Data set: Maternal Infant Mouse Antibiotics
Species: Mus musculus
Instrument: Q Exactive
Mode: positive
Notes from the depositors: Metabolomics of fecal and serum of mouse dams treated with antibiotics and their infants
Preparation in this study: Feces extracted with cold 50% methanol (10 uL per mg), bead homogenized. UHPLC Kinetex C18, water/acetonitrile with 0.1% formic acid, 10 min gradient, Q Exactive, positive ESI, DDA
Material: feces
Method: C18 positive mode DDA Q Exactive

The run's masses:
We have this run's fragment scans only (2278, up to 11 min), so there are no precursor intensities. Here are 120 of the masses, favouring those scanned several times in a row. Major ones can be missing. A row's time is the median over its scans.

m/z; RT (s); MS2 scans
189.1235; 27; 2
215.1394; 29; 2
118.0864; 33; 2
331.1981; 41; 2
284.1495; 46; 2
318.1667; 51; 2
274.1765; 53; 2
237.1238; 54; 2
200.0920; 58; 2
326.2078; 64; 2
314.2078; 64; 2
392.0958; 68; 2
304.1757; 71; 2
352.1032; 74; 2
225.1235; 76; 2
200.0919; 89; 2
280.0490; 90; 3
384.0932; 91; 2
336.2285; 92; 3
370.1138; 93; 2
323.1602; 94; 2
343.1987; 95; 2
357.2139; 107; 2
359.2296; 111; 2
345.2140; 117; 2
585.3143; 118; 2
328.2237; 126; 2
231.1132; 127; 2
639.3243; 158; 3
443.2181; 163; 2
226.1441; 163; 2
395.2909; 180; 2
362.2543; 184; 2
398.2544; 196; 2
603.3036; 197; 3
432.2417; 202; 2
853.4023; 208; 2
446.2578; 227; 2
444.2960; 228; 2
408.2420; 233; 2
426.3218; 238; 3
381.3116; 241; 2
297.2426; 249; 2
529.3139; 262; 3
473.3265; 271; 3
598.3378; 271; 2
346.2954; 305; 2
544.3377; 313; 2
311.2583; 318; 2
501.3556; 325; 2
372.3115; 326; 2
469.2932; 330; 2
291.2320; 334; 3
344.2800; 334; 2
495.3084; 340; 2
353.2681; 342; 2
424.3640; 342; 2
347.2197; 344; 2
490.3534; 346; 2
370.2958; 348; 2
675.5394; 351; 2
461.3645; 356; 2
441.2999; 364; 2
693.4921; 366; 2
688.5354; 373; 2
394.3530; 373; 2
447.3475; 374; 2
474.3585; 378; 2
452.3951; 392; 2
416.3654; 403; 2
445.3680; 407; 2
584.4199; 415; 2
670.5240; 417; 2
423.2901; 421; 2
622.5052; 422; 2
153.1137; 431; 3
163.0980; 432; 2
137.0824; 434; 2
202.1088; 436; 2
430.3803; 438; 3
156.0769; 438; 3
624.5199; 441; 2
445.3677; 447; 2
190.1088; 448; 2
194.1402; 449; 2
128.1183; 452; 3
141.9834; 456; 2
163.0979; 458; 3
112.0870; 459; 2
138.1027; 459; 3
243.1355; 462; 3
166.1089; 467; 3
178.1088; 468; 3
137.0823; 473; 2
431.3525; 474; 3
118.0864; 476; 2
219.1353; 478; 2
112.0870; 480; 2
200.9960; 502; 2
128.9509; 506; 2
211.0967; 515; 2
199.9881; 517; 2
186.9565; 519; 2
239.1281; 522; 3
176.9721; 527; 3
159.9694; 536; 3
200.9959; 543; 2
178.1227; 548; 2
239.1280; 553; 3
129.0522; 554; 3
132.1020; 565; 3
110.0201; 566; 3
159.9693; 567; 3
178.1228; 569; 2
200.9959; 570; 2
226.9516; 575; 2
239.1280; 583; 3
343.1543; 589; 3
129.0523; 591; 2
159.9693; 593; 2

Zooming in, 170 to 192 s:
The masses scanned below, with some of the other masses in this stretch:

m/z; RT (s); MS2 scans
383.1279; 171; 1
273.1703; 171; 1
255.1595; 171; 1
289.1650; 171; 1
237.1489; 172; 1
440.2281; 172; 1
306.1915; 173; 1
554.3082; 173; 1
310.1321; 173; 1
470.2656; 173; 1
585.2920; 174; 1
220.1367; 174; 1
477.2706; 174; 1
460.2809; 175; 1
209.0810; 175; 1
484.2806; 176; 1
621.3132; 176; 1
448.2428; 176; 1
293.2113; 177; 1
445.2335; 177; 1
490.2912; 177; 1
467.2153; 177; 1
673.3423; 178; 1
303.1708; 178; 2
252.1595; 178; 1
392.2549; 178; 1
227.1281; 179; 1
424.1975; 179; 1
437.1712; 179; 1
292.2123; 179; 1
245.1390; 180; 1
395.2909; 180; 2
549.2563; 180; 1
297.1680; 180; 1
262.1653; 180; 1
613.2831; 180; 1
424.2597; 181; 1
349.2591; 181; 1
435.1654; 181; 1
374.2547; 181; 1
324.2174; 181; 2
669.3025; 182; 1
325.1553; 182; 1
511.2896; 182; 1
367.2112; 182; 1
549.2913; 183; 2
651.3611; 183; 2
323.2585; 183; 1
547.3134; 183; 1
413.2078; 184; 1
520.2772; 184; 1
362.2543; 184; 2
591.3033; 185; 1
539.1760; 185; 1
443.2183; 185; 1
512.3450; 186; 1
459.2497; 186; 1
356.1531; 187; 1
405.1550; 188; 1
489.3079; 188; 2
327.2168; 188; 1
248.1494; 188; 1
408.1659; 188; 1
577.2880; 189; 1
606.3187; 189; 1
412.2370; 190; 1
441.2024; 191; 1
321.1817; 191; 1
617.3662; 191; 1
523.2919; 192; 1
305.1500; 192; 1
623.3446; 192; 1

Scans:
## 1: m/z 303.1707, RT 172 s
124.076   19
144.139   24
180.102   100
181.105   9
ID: Ion formula probably C17H23N2O3+. Confidence 0.53.
Assigned peaks: 180.102 = C10H14NO2+; 144.139 = C8H18NO+; 124.076 = C7H10NO+

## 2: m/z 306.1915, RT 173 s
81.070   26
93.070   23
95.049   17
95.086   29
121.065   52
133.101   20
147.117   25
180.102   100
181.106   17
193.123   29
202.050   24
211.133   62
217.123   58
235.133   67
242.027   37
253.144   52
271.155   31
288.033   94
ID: Ion C14H28NO6+, likely [M+NH4]+ of C14H24O6; structure open. Confidence 0.94.
Possible structures for C14H24O6 [M+NH4]+ (probability): 0.28 3,10-dihydroxy-4,9-dimethyldodec-6-enedioic acid, CC(CC=CCC(C)C(O)CC(=O)O)C(O)CC(=O)O; 0.72 something else
Assigned peaks: 271.155 = C14H23O5+; 253.144 = C14H21O4+; 235.133 = C14H19O3+; 217.123 = C14H17O2+; 211.133 = C12H19O3+; 193.123 = C12H17O2+; 147.117 = C11H15+; 133.101 = C10H13+; 121.065 = C8H9O+; 95.086 = C7H11+; 95.049 = C6H7O+; 93.070 = C7H9+; 81.070 = C6H9+

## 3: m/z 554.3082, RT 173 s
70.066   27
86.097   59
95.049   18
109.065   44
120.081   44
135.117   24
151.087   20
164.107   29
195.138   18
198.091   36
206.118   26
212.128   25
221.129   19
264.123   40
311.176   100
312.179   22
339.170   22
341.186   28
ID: Small ions: 164.107 C10H14NO+, 151.087 C8H11N2O+, 135.117 C10H15+, 120.081 C8H10N+, 109.065 C7H9O+, 95.049 C6H7O+, 86.097 C5H12N+, 70.066 C4H8N+. Commonly read as 120.081 (phenylalanine immonium), 86.097 (leucine or isoleucine immonium), 70.066 (proline immonium), though other structures fit.

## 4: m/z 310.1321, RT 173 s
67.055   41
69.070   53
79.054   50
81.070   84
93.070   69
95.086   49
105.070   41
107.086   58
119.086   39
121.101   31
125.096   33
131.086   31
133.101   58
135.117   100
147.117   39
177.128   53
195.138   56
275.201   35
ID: Ion formula probably C15H21ClN3O2+. This spectrum alone may not be enough to confirm it. Confidence 0.58.
Possible structures for C15H20ClN3O2 [M+H]+ (probability): 0.54 Zacopride, COc1cc(N)c(Cl)cc1C(=O)NC1CN2CCC1CC2; 0.46 something else
Assigned peaks: 195.138 = C12H19O2+; 177.128 = C12H17O+; 147.117 = C11H15+; 135.117 = C10H15+; 133.101 = C10H13+; 131.086 = C10H11+; 125.096 = C8H13O+; 119.086 = C9H11+; 107.086 = C8H11+; 105.070 = C8H9+; 95.086 = C7H11+; 93.070 = C7H9+; 81.070 = C6H9+; 79.054 = C6H7+; 69.070 = C5H9+; 67.055 = C5H7+

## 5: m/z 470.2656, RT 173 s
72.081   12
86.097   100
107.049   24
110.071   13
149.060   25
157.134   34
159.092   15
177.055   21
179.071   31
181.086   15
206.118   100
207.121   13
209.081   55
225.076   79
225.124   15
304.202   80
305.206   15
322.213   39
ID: Ion formula probably C26H36N3O5+. Another ion of the same compound would help confirm this. Confidence 0.78.
Assigned peaks: 322.213 = C17H28N3O3+; 304.202 = C17H26N3O2+; 225.124 = C11H17N2O3+; 225.076 = C11H13O5+; 209.081 = C11H13O4+; 206.118 = C12H16NO2+; 181.086 = C10H13O3+; 179.071 = C10H11O3+; 177.055 = C10H9O3+; 159.092 = C10H11N2+; 157.134 = C8H17N2O+; 149.060 = C9H9O2+; 110.071 = C5H8N3+; 107.049 = C7H7O+; 86.097 = C5H12N+; 72.081 = C4H10N+

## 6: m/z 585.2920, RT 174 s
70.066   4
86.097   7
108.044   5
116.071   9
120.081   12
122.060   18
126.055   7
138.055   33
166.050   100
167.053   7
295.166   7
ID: Ion formula probably C30H41N4O8+. Another ion of the same compound would help confirm this. Confidence 0.68.
Assigned peaks: 295.166 = C15H23N2O4+; 166.050 = C8H8NO3+; 138.055 = C7H8NO2+; 126.055 = C6H8NO2+; 122.060 = C7H8NO+; 120.081 = C8H10N+; 116.071 = C5H10NO2+; 108.044 = C6H6NO+; 86.097 = C5H12N+; 70.066 = C4H8N+

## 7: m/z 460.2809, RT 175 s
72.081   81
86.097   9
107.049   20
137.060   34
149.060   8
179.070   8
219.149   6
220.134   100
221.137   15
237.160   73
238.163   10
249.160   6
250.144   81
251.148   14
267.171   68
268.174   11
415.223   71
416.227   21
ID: Ion formula probably C25H38N3O5+. Another ion of the same compound would help confirm this. Confidence 0.68.
Assigned peaks: 415.223 = C23H31N2O5+; 267.171 = C14H23N2O3+; 250.144 = C14H20NO3+; 249.160 = C14H21N2O2+; 237.160 = C13H21N2O2+; 220.134 = C13H18NO2+; 219.149 = C13H19N2O+; 179.070 = C10H11O3+; 149.060 = C9H9O2+; 137.060 = C8H9O2+; 107.049 = C7H7O+; 86.097 = C5H12N+; 72.081 = C4H10N+

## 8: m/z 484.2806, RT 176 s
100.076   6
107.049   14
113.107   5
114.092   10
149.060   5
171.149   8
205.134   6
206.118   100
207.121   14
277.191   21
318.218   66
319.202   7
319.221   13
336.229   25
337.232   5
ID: [M+H]+ of C27H37N3O5; best candidate, uncertain: CC(=O)NCCCCN(CCCNC(=O)CCc1ccc(O)cc1)C(=O)CCc1ccc(O)cc1. Confidence 0.66. Class: Phenols.
Possible structures for C27H37N3O5 [M+H]+ (probability): 0.66 CC(=O)NCCCCN(CCCNC(=O)CCc1ccc(O)cc1)C(=O)CCc1ccc(O)cc1; 0.34 something else
Assigned peaks: 336.229 = C18H30N3O3+; 319.202 = C18H27N2O3+; 318.218 = C18H28N3O2+; 277.191 = C16H25N2O2+; 206.118 = C12H16NO2+; 205.134 = C12H17N2O+; 171.149 = C9H19N2O+; 149.060 = C9H9O2+; 114.092 = C6H12NO+; 113.107 = C6H13N2+; 107.049 = C7H7O+; 100.076 = C5H10NO+

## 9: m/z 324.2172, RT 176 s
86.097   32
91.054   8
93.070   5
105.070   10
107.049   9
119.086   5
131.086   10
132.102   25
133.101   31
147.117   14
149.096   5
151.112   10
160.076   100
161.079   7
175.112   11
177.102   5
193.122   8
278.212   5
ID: Likely JA-L-Ile, CCC=CCC1C(=O)CCC1CC(=O)NC(C(=O)O)C(C)CC or a close isomer (C18H29NO4, [M+H]+). Confidence 0.86. Class: Carboxylic acids and derivatives.
Possible structures for C18H29NO4 [M+H]+ (probability): 0.44 JA-L-Ile, CCC=CCC1C(=O)CCC1CC(=O)NC(C(=O)O)C(C)CC; 0.19 CCC=CCC1C(=O)CCC1CC(=O)NC(CC(C)C)C(=O)O; 0.37 something else
Assigned peaks: 278.212 = C17H28NO2+; 193.122 = C12H17O2+; 175.112 = C12H15O+; 160.076 = C10H10NO+; 151.112 = C10H15O+; 149.096 = C10H13O+; 147.117 = C11H15+; 133.101 = C10H13+; 132.102 = C6H14NO2+; 131.086 = C10H11+; 119.086 = C9H11+; 107.049 = C7H7O+; 105.070 = C8H9+; 93.070 = C7H9+; 91.054 = C7H7+; 86.097 = C5H12N+

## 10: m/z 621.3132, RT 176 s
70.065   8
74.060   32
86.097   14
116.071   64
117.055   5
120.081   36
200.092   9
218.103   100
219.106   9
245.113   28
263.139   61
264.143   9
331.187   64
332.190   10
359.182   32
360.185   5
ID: Ion C30H45N4O10+, likely [M+H]+ of C30H44N4O10; structure open. Confidence 0.82.
Assigned peaks: 359.182 = C16H27N2O7+; 331.187 = C15H27N2O6+; 263.139 = C14H19N2O3+; 245.113 = C10H17N2O5+; 218.103 = C9H16NO5+; 200.092 = C9H14NO4+; 120.081 = C8H10N+; 117.055 = C5H9O3+; 116.071 = C5H10NO2+; 86.097 = C5H12N+; 74.060 = C3H8NO+; 70.065 = C4H8N+

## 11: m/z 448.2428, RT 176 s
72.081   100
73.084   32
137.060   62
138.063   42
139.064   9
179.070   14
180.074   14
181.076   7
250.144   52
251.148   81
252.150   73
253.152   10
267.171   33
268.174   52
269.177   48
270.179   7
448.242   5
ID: Small ions: 137.060 C8H9O2+, 72.081 C4H10N+.

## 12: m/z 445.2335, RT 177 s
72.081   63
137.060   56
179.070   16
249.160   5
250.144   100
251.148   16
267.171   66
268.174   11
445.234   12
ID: [M+H]+ of C24H32N2O6; best candidate, uncertain: JBIR-94, COc1cc(CCC(=O)NCCCCNC(=O)CCc2ccc(O)c(OC)c2)ccc1O. Confidence 0.70. Class: Phenols.
Possible structures for C24H32N2O6 [M+H]+ (probability): 0.70 JBIR-94, COc1cc(CCC(=O)NCCCCNC(=O)CCc2ccc(O)c(OC)c2)ccc1O; 0.30 something else
Assigned peaks: 445.234 = C24H33N2O6+ precursor; 267.171 = C14H23N2O3+; 250.144 = C14H20NO3+; 249.160 = C14H21N2O2+; 179.070 = C10H11O3+; 137.060 = C8H9O2+; 72.081 = C4H10N+

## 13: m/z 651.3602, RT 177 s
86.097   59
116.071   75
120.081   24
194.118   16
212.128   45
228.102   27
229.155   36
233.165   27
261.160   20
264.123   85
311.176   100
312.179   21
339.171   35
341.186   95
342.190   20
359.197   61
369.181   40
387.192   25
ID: Ion formula probably C32H51N4O10+. Confidence 0.64.
Assigned peaks: 387.192 = C21H27N2O5+; 369.181 = C21H25N2O4+; 359.197 = C20H27N2O4+; 341.186 = C20H25N2O3+; 339.171 = C20H23N2O3+; 311.176 = C19H23N2O2+; 264.123 = C14H18NO4+; 261.160 = C15H21N2O2+; 233.165 = C14H21N2O+; 229.155 = C11H21N2O3+; 228.102 = C14H14NO2+; 212.128 = C11H18NO3+; 194.118 = C11H16NO2+; 120.081 = C8H10N+; 116.071 = C5H10NO2+; 86.097 = C5H12N+

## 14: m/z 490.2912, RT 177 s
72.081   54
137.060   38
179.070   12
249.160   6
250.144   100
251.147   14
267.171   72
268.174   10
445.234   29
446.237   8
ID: Ion formula probably C26H40N3O6+. Confidence 0.55.
Assigned peaks: 445.234 = C24H33N2O6+; 267.171 = C14H23N2O3+; 250.144 = C14H20NO3+; 249.160 = C14H21N2O2+; 179.070 = C10H11O3+; 137.060 = C8H9O2+; 72.081 = C4H10N+

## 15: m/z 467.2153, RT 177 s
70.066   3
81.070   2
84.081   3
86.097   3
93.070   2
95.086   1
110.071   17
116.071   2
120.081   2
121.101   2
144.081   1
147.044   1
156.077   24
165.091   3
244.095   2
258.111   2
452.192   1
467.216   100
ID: Appears at about the same time as scan 12, and together they fit one molecule, C24H32N2O6, as [M+H]+ there and [M+Na]+ here. So this ion is probably C24H32N2NaO6+.

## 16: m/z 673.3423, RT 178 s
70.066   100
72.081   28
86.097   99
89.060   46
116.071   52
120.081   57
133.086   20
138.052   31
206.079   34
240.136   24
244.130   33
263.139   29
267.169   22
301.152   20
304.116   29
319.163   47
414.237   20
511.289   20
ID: Ion formula probably C32H50N4NaO10+. Confidence 0.52.
Assigned peaks: 414.237 = C21H33N3NaO4+; 319.163 = C15H24N2NaO4+; 304.116 = C14H19NNaO5+; 301.152 = C15H22N2NaO3+; 263.139 = C14H19N2O3+; 244.130 = C10H18N3O4+; 240.136 = C14H19NNaO+; 206.079 = C9H13NNaO3+; 138.052 = C5H9NNaO2+; 133.086 = C6H13O3+; 120.081 = C8H10N+; 116.071 = C5H10NO2+; 89.060 = C4H9O2+; 86.097 = C5H12N+; 72.081 = C4H10N+; 70.066 = C4H8N+

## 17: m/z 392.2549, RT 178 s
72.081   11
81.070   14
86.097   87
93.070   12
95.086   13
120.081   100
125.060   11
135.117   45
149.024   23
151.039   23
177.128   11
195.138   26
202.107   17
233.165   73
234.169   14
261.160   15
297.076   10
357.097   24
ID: Ion C21H34N3O4+, likely [M+H]+ of C21H33N3O4; structure open. Confidence 0.99.
Possible structures for C21H33N3O4 [M+H]+ (probability): 0.06 Leu-Phe-Leu, CC(C)CC(N)C(=O)NC(Cc1ccccc1)C(=O)NC(CC(C)C)C(=O)O; 0.03 Phe-Ile-Leu, CCC(C)C(NC(=O)C(N)Cc1ccccc1)C(=O)NC(CC(C)C)C(=O)O; 0.03 Leu-Phe-Ile, CCC(C)C(NC(=O)C(Cc1ccccc1)NC(=O)C(N)CC(C)C)C(=O)O; 0.03 Phe-Ile-Ile, CCC(C)C(NC(=O)C(NC(=O)C(N)Cc1ccccc1)C(C)CC)C(=O)O; 0.03 Phe-Leu-Ile, CCC(C)C(NC(=O)C(CC(C)C)NC(=O)C(N)Cc1ccccc1)C(=O)O; 0.82 something else
Assigned peaks: 261.160 = C15H21N2O2+; 233.165 = C14H21N2O+; 202.107 = C9H16NO4+; 195.138 = C12H19O2+; 177.128 = C12H17O+; 151.039 = C8H7O3+; 149.024 = C8H5O3+; 135.117 = C10H15+; 125.060 = C7H9O2+; 120.081 = C8H10N+; 95.086 = C7H11+; 93.070 = C7H9+; 86.097 = C5H12N+; 81.070 = C6H9+; 72.081 = C4H10N+

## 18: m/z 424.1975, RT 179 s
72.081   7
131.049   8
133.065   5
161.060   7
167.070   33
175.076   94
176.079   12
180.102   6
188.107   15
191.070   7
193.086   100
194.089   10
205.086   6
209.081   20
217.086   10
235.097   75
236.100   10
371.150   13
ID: Ion C21H30NO8+, likely [M+NH4]+ of C21H26O8; structure open. Confidence 0.95.
Assigned peaks: 371.150 = C21H23O6+; 235.097 = C13H15O4+; 217.086 = C13H13O3+; 209.081 = C11H13O4+; 205.086 = C12H13O3+; 193.086 = C11H13O3+; 191.070 = C11H11O3+; 188.107 = C12H14NO+; 180.102 = C10H14NO2+; 175.076 = C11H11O2+; 167.070 = C9H11O3+; 161.060 = C10H9O2+; 133.065 = C9H9O+; 131.049 = C9H7O+

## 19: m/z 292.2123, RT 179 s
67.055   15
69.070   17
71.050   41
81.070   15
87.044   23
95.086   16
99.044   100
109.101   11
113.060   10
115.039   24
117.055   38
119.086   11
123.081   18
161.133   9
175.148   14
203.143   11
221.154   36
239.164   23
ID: Tentatively the lipid FA 14:1;O3 (C14H26O5, [M+NH4]+). Confidence 0.71.
Assigned peaks: 239.164 = C14H23O3+; 221.154 = C14H21O2+; 203.143 = C14H19O+; 175.148 = C13H19+; 161.133 = C12H17+; 123.081 = C8H11O+; 119.086 = C9H11+; 117.055 = C5H9O3+; 115.039 = C5H7O3+; 113.060 = C6H9O2+; 109.101 = C8H13+; 99.044 = C5H7O2+; 95.086 = C7H11+; 87.044 = C4H7O2+; 81.070 = C6H9+; 71.050 = C4H7O+; 69.070 = C5H9+; 67.055 = C5H7+

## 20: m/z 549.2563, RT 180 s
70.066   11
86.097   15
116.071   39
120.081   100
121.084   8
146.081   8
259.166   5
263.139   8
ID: Ion formula probably C26H37N4O9+. Confidence 0.76.
Assigned peaks: 263.139 = C14H19N2O3+; 259.166 = C12H23N2O4+; 146.081 = C6H12NO3+; 120.081 = C8H10N+; 116.071 = C5H10NO2+; 86.097 = C5H12N+; 70.066 = C4H8N+

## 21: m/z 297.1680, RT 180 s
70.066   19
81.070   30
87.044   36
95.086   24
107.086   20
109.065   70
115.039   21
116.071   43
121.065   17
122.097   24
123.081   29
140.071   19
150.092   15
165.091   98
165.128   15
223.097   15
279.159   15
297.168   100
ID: Comes out with scan 19, and the two masses fit one molecule, C14H26O5, as [M+NH4]+ there and [M+Na]+ here. From this scan alone: Mass differences fit H2O to 279.159. Small ions: 165.128 C11H17O+, 165.091 C10H13O2+, 150.092 C9H12NO+, 123.081 C8H11O+, 122.097 C8H12N+, 121.065 C8H9O+, 116.071 C5H10NO2+, 115.039 C5H7O3+, 109.065 C7H9O+, 107.086 C8H11+, 95.086 C7H11+, 87.044 C4H7O2+, 81.070 C6H9+, 70.066 C4H8N+. Commonly read as 70.066 (proline immonium), though other structures fit.

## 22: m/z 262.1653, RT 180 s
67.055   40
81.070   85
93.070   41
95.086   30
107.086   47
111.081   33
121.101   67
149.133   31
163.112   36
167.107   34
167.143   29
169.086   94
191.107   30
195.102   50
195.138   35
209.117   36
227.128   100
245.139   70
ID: Ion formula C12H24NO5+; adduct and structure open. This scan alone may not settle the call. Confidence 0.97.
Assigned peaks: 245.139 = C12H21O5+; 227.128 = C12H19O4+; 209.117 = C12H17O3+; 195.102 = C11H15O3+; 191.107 = C12H15O2+; 169.086 = C9H13O3+; 167.143 = C11H19O+; 167.107 = C10H15O2+; 163.112 = C11H15O+; 149.133 = C11H17+; 111.081 = C7H11O+; 107.086 = C8H11+; 95.086 = C7H11+; 93.070 = C7H9+; 81.070 = C6H9+; 67.055 = C5H7+

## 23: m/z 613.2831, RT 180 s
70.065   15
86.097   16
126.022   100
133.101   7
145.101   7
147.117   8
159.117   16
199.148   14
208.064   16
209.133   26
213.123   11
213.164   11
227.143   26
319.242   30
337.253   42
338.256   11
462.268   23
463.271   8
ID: Ion C26H49N2O10S2+, likely [M+NH4]+ of C26H45NO10S2; structure open. Confidence 0.90. Class: Steroids and steroid derivatives.
Possible structures for C26H45NO10S2 [M+NH4]+ (probability): 0.14 CC(CCC(=O)NCCS(=O)(=O)O)C1CCC2C3C(OS(=O)(=O)O)C(O)C4CC(O)CCC4(C)C3CCC12C; 0.86 something else
Assigned peaks: 227.143 = C16H19O+; 213.164 = C16H21+; 213.123 = C10H17N2O3+; 208.064 = C7H14NO4S+; 199.148 = C15H19+; 159.117 = C12H15+; 147.117 = C11H15+; 145.101 = C11H13+; 133.101 = C10H13+; 126.022 = C2H8NO3S+; 86.097 = C5H12N+; 70.065 = C4H8N+

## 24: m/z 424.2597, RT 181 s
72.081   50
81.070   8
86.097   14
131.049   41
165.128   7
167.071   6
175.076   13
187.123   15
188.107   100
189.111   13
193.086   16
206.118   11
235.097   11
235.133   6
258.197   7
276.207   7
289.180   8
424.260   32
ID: Ion C25H34N3O3+, likely [M+H]+ of C25H33N3O3; structure open. Confidence 0.92.
Assigned peaks: 424.260 = C25H34N3O3+ precursor; 289.180 = C18H25O3+; 276.207 = C16H26N3O+; 258.197 = C16H24N3+; 235.133 = C14H19O3+; 206.118 = C12H16NO2+; 193.086 = C11H13O3+; 188.107 = C12H14NO+; 187.123 = C12H15N2+; 175.076 = C11H11O2+; 167.071 = C9H11O3+; 165.128 = C11H17O+; 131.049 = C9H7O+; 86.097 = C5H12N+; 81.070 = C6H9+; 72.081 = C4H10N+

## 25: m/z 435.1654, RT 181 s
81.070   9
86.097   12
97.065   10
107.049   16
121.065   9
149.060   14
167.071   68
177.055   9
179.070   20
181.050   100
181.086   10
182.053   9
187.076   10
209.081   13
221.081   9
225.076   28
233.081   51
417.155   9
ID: Best formula C22H26O9 as [M+H]+; not identified further.
Assigned peaks: 417.155 = C22H25O8+; 233.081 = C13H13O4+; 225.076 = C11H13O5+; 221.081 = C12H13O4+; 209.081 = C11H13O4+; 187.076 = C12H11O2+; 181.086 = C10H13O3+; 181.050 = C9H9O4+; 179.070 = C10H11O3+; 177.055 = C10H9O3+; 167.071 = C9H11O3+; 149.060 = C9H9O2+; 121.065 = C8H9O+; 107.049 = C7H7O+; 97.065 = C6H9O+; 81.070 = C6H9+

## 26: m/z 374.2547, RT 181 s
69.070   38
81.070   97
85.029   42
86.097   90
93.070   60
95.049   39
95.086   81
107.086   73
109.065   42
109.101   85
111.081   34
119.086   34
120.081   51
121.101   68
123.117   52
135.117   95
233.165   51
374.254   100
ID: Ion C19H36NO6+, likely [M+H]+ of C19H35NO6; structure open. Confidence 0.84. Class: Fatty Acyls. This scan alone may not settle the call.
Assigned peaks: 374.254 = C19H36NO6+ precursor; 135.117 = C10H15+; 123.117 = C9H15+; 120.081 = C8H10N+; 119.086 = C9H11+; 111.081 = C7H11O+; 109.101 = C8H13+; 109.065 = C7H9O+; 107.086 = C8H11+; 95.086 = C7H11+; 95.049 = C6H7O+; 93.070 = C7H9+; 86.097 = C5H12N+; 85.029 = C4H5O2+; 81.070 = C6H9+; 69.070 = C5H9+

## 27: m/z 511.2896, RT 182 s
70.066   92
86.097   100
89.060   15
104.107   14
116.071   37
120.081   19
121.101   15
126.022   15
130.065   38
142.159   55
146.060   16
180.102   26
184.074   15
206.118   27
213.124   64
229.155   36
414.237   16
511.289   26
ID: Ion C26H40N4NaO5+, likely [M+Na]+ of C26H40N4O5; structure open. Confidence 0.93. Class: Polypeptides. Another ion of the same compound would help confirm this.
Assigned peaks: 511.289 = C26H40N4NaO5+ precursor; 414.237 = C21H33N3NaO4+; 229.155 = C11H21N2O3+; 213.124 = C10H17N2O3+; 206.118 = C12H16NO2+; 180.102 = C10H14NO2+; 146.060 = C9H8NO+; 142.159 = C9H20N+; 130.065 = C9H8N+; 120.081 = C8H10N+; 116.071 = C5H10NO2+; 104.107 = C5H14NO+; 86.097 = C5H12N+; 70.066 = C4H8N+

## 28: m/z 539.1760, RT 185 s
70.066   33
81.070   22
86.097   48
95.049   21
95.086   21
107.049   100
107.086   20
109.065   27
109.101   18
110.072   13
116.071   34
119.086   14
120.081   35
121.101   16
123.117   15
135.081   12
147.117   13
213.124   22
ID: Small ions: 147.117 C11H15+, 135.081 C9H11O+, 123.117 C9H15+, 120.081 C8H10N+, 119.086 C9H11+, 116.071 C5H10NO2+, 110.072 C5H8N3+, 109.101 C8H13+, 109.065 C7H9O+, 107.086 C8H11+, 107.049 C7H7O+, 95.086 C7H11+, 95.049 C6H7O+, 86.097 C5H12N+, 81.070 C6H9+, 70.066 C4H8N+. Commonly read as 120.081 (phenylalanine immonium), 86.097 (leucine or isoleucine immonium), 70.066 (proline immonium), though other structures fit.

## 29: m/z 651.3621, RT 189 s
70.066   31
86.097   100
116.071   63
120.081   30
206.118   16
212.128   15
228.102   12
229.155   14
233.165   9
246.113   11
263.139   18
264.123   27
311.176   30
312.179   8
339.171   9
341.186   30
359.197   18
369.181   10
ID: Formula candidates: C35H52N2NaO8+ 0.12. Small ions: 120.081 C8H10N+, 116.071 C5H10NO2+, 86.097 C5H12N+, 70.066 C4H8N+. Commonly read as 120.081 (phenylalanine immonium), 86.097 (leucine or isoleucine immonium), 70.066 (proline immonium), though other structures fit.

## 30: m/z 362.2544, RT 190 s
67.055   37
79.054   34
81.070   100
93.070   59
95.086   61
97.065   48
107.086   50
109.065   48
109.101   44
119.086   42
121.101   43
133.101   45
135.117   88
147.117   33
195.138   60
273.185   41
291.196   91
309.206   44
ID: Ion C18H36NO6+, likely [M+NH4]+ of C18H32O6; structure open. Confidence 0.98.
Possible structures for C18H32O6 [M+NH4]+ (probability): 0.05 delta10-13-PhytoF, CCC1OC(C(O)C=CC(O)CCCCCCCC(=O)O)CC1O; 0.04 delta14-9-PhytoF, CCC(O)C=CC(O)C1CC(O)C(CCCCCCCC(=O)O)O1; 0.04 FA 18:2+4O, CCC(O)C1CC(O)C(C=CC(O)CCCCCCCC(=O)O)O1; 0.04 delta14-10-PhytoF, CCC(O)C=CC1OC(C(O)CCCCCCCC(=O)O)CC1O; 0.83 something else
Assigned peaks: 309.206 = C18H29O4+; 291.196 = C18H27O3+; 273.185 = C18H25O2+; 195.138 = C12H19O2+; 147.117 = C11H15+; 135.117 = C10H15+; 133.101 = C10H13+; 119.086 = C9H11+; 109.101 = C8H13+; 109.065 = C7H9O+; 107.086 = C8H11+; 97.065 = C6H9O+; 95.086 = C7H11+; 93.070 = C7H9+; 81.070 = C6H9+; 79.054 = C6H7+; 67.055 = C5H7+

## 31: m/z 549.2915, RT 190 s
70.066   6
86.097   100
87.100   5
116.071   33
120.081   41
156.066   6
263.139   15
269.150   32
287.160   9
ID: Small ions: 156.066 C7H10NO3+, 120.081 C8H10N+, 116.071 C5H10NO2+, 86.097 C5H12N+, 70.066 C4H8N+. Commonly read as 120.081 (phenylalanine immonium), 86.097 (leucine or isoleucine immonium), though other structures fit.

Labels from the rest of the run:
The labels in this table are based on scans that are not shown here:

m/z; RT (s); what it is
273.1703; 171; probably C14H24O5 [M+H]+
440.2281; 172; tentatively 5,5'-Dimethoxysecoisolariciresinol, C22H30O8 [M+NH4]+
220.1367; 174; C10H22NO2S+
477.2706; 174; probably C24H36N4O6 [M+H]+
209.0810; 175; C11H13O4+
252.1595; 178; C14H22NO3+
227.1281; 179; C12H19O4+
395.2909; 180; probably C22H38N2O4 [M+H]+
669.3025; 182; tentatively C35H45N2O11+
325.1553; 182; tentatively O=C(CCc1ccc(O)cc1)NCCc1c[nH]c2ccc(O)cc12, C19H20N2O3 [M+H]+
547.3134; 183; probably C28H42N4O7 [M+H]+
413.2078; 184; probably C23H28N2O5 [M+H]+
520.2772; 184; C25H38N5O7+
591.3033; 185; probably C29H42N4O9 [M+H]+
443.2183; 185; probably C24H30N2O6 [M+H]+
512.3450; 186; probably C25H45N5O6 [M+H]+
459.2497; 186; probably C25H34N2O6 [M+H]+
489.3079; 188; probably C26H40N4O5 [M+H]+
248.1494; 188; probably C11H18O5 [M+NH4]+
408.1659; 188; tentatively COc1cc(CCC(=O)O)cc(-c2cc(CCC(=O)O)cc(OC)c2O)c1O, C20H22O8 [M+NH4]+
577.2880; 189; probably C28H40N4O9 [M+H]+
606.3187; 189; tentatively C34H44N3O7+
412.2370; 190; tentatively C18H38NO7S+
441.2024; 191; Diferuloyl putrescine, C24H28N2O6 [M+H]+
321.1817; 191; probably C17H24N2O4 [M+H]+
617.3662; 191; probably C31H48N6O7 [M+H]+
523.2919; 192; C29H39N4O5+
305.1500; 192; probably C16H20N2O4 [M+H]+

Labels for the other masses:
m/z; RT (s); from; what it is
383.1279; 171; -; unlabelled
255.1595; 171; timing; probably [M+H-H2O]+ of the molecule that gives 273.1703 (C14H24O5)
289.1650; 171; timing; probably [M+H]+ of the molecule that gives 306.1915 (C14H24O6)
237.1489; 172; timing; probably [M+H-2H2O]+ of the molecule that gives 273.1703 (C14H24O5)
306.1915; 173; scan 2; probably C14H24O6 [M+NH4]+
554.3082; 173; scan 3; unlabelled
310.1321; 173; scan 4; tentatively C15H21ClN3O2+
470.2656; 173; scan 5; tentatively C26H36N3O5+
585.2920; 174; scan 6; tentatively C30H41N4O8+
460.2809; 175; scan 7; tentatively C25H38N3O5+
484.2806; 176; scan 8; tentatively CC(=O)NCCCCN(CCCNC(=O)CCc1ccc(O)cc1)C(=O)CCc1ccc(O)cc1, C27H37N3O5 [M+H]+
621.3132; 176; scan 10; probably C30H44N4O10 [M+H]+
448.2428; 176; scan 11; unlabelled
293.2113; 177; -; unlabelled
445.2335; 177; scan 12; tentatively JBIR-94, C24H32N2O6 [M+H]+
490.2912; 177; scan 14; tentatively C26H40N3O6+
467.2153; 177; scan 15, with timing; probably [M+Na]+ of the molecule that gives 445.2335 (tentatively JBIR-94)
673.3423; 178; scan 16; tentatively C32H50N4NaO10+
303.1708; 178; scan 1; tentatively C17H23N2O3+
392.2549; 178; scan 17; probably C21H33N3O4 [M+H]+
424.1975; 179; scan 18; probably C21H26O8 [M+NH4]+
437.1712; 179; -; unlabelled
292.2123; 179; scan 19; tentatively FA 14:1;O3, C14H26O5 [M+NH4]+
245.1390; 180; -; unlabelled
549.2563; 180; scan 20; tentatively C26H37N4O9+
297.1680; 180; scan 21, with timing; probably [M+Na]+ of the molecule that gives 292.2123 (tentatively FA 14:1;O3)
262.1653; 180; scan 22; probably C12H24NO5+
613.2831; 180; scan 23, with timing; probably C26H45NO10S2 [M+NH4]+, though it may just be [M+Na]+ of the molecule that gives 591.3033 (C29H42N4O9)
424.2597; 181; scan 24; probably C25H33N3O3 [M+H]+
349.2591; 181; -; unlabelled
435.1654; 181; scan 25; probably C22H26O9 [M+H]+
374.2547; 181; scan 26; probably C19H35NO6 [M+H]+
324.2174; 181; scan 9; likely JA-L-Ile or an isomer, C18H29NO4 [M+H]+
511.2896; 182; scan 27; probably C26H40N4O5 [M+Na]+
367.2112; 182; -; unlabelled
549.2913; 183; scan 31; unlabelled
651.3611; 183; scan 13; tentatively C32H51N4O10+
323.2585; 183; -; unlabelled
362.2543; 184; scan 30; probably C18H32O6 [M+NH4]+
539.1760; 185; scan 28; unlabelled
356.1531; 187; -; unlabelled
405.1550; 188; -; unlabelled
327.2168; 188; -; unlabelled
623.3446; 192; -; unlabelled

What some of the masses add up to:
- At 171 s, 3 masses probably come from one molecule, C14H24O5: 273.1703 [M+H]+, 255.1595 [M+H-H2O]+ and 237.1489 [M+H-2H2O]+.
- At 173 s, 2 masses probably come from one molecule, C14H24O6: 306.1915 [M+NH4]+ and 289.1650 [M+H]+.
- At 177 s, 2 masses probably come from one molecule, tentatively JBIR-94 (C24H32N2O6): 445.2335 [M+H]+ and 467.2153 [M+Na]+.
- At 179 s, 2 masses probably come from one molecule, tentatively FA 14:1;O3 (C14H26O5): 292.2123 [M+NH4]+ and 297.1680 [M+Na]+.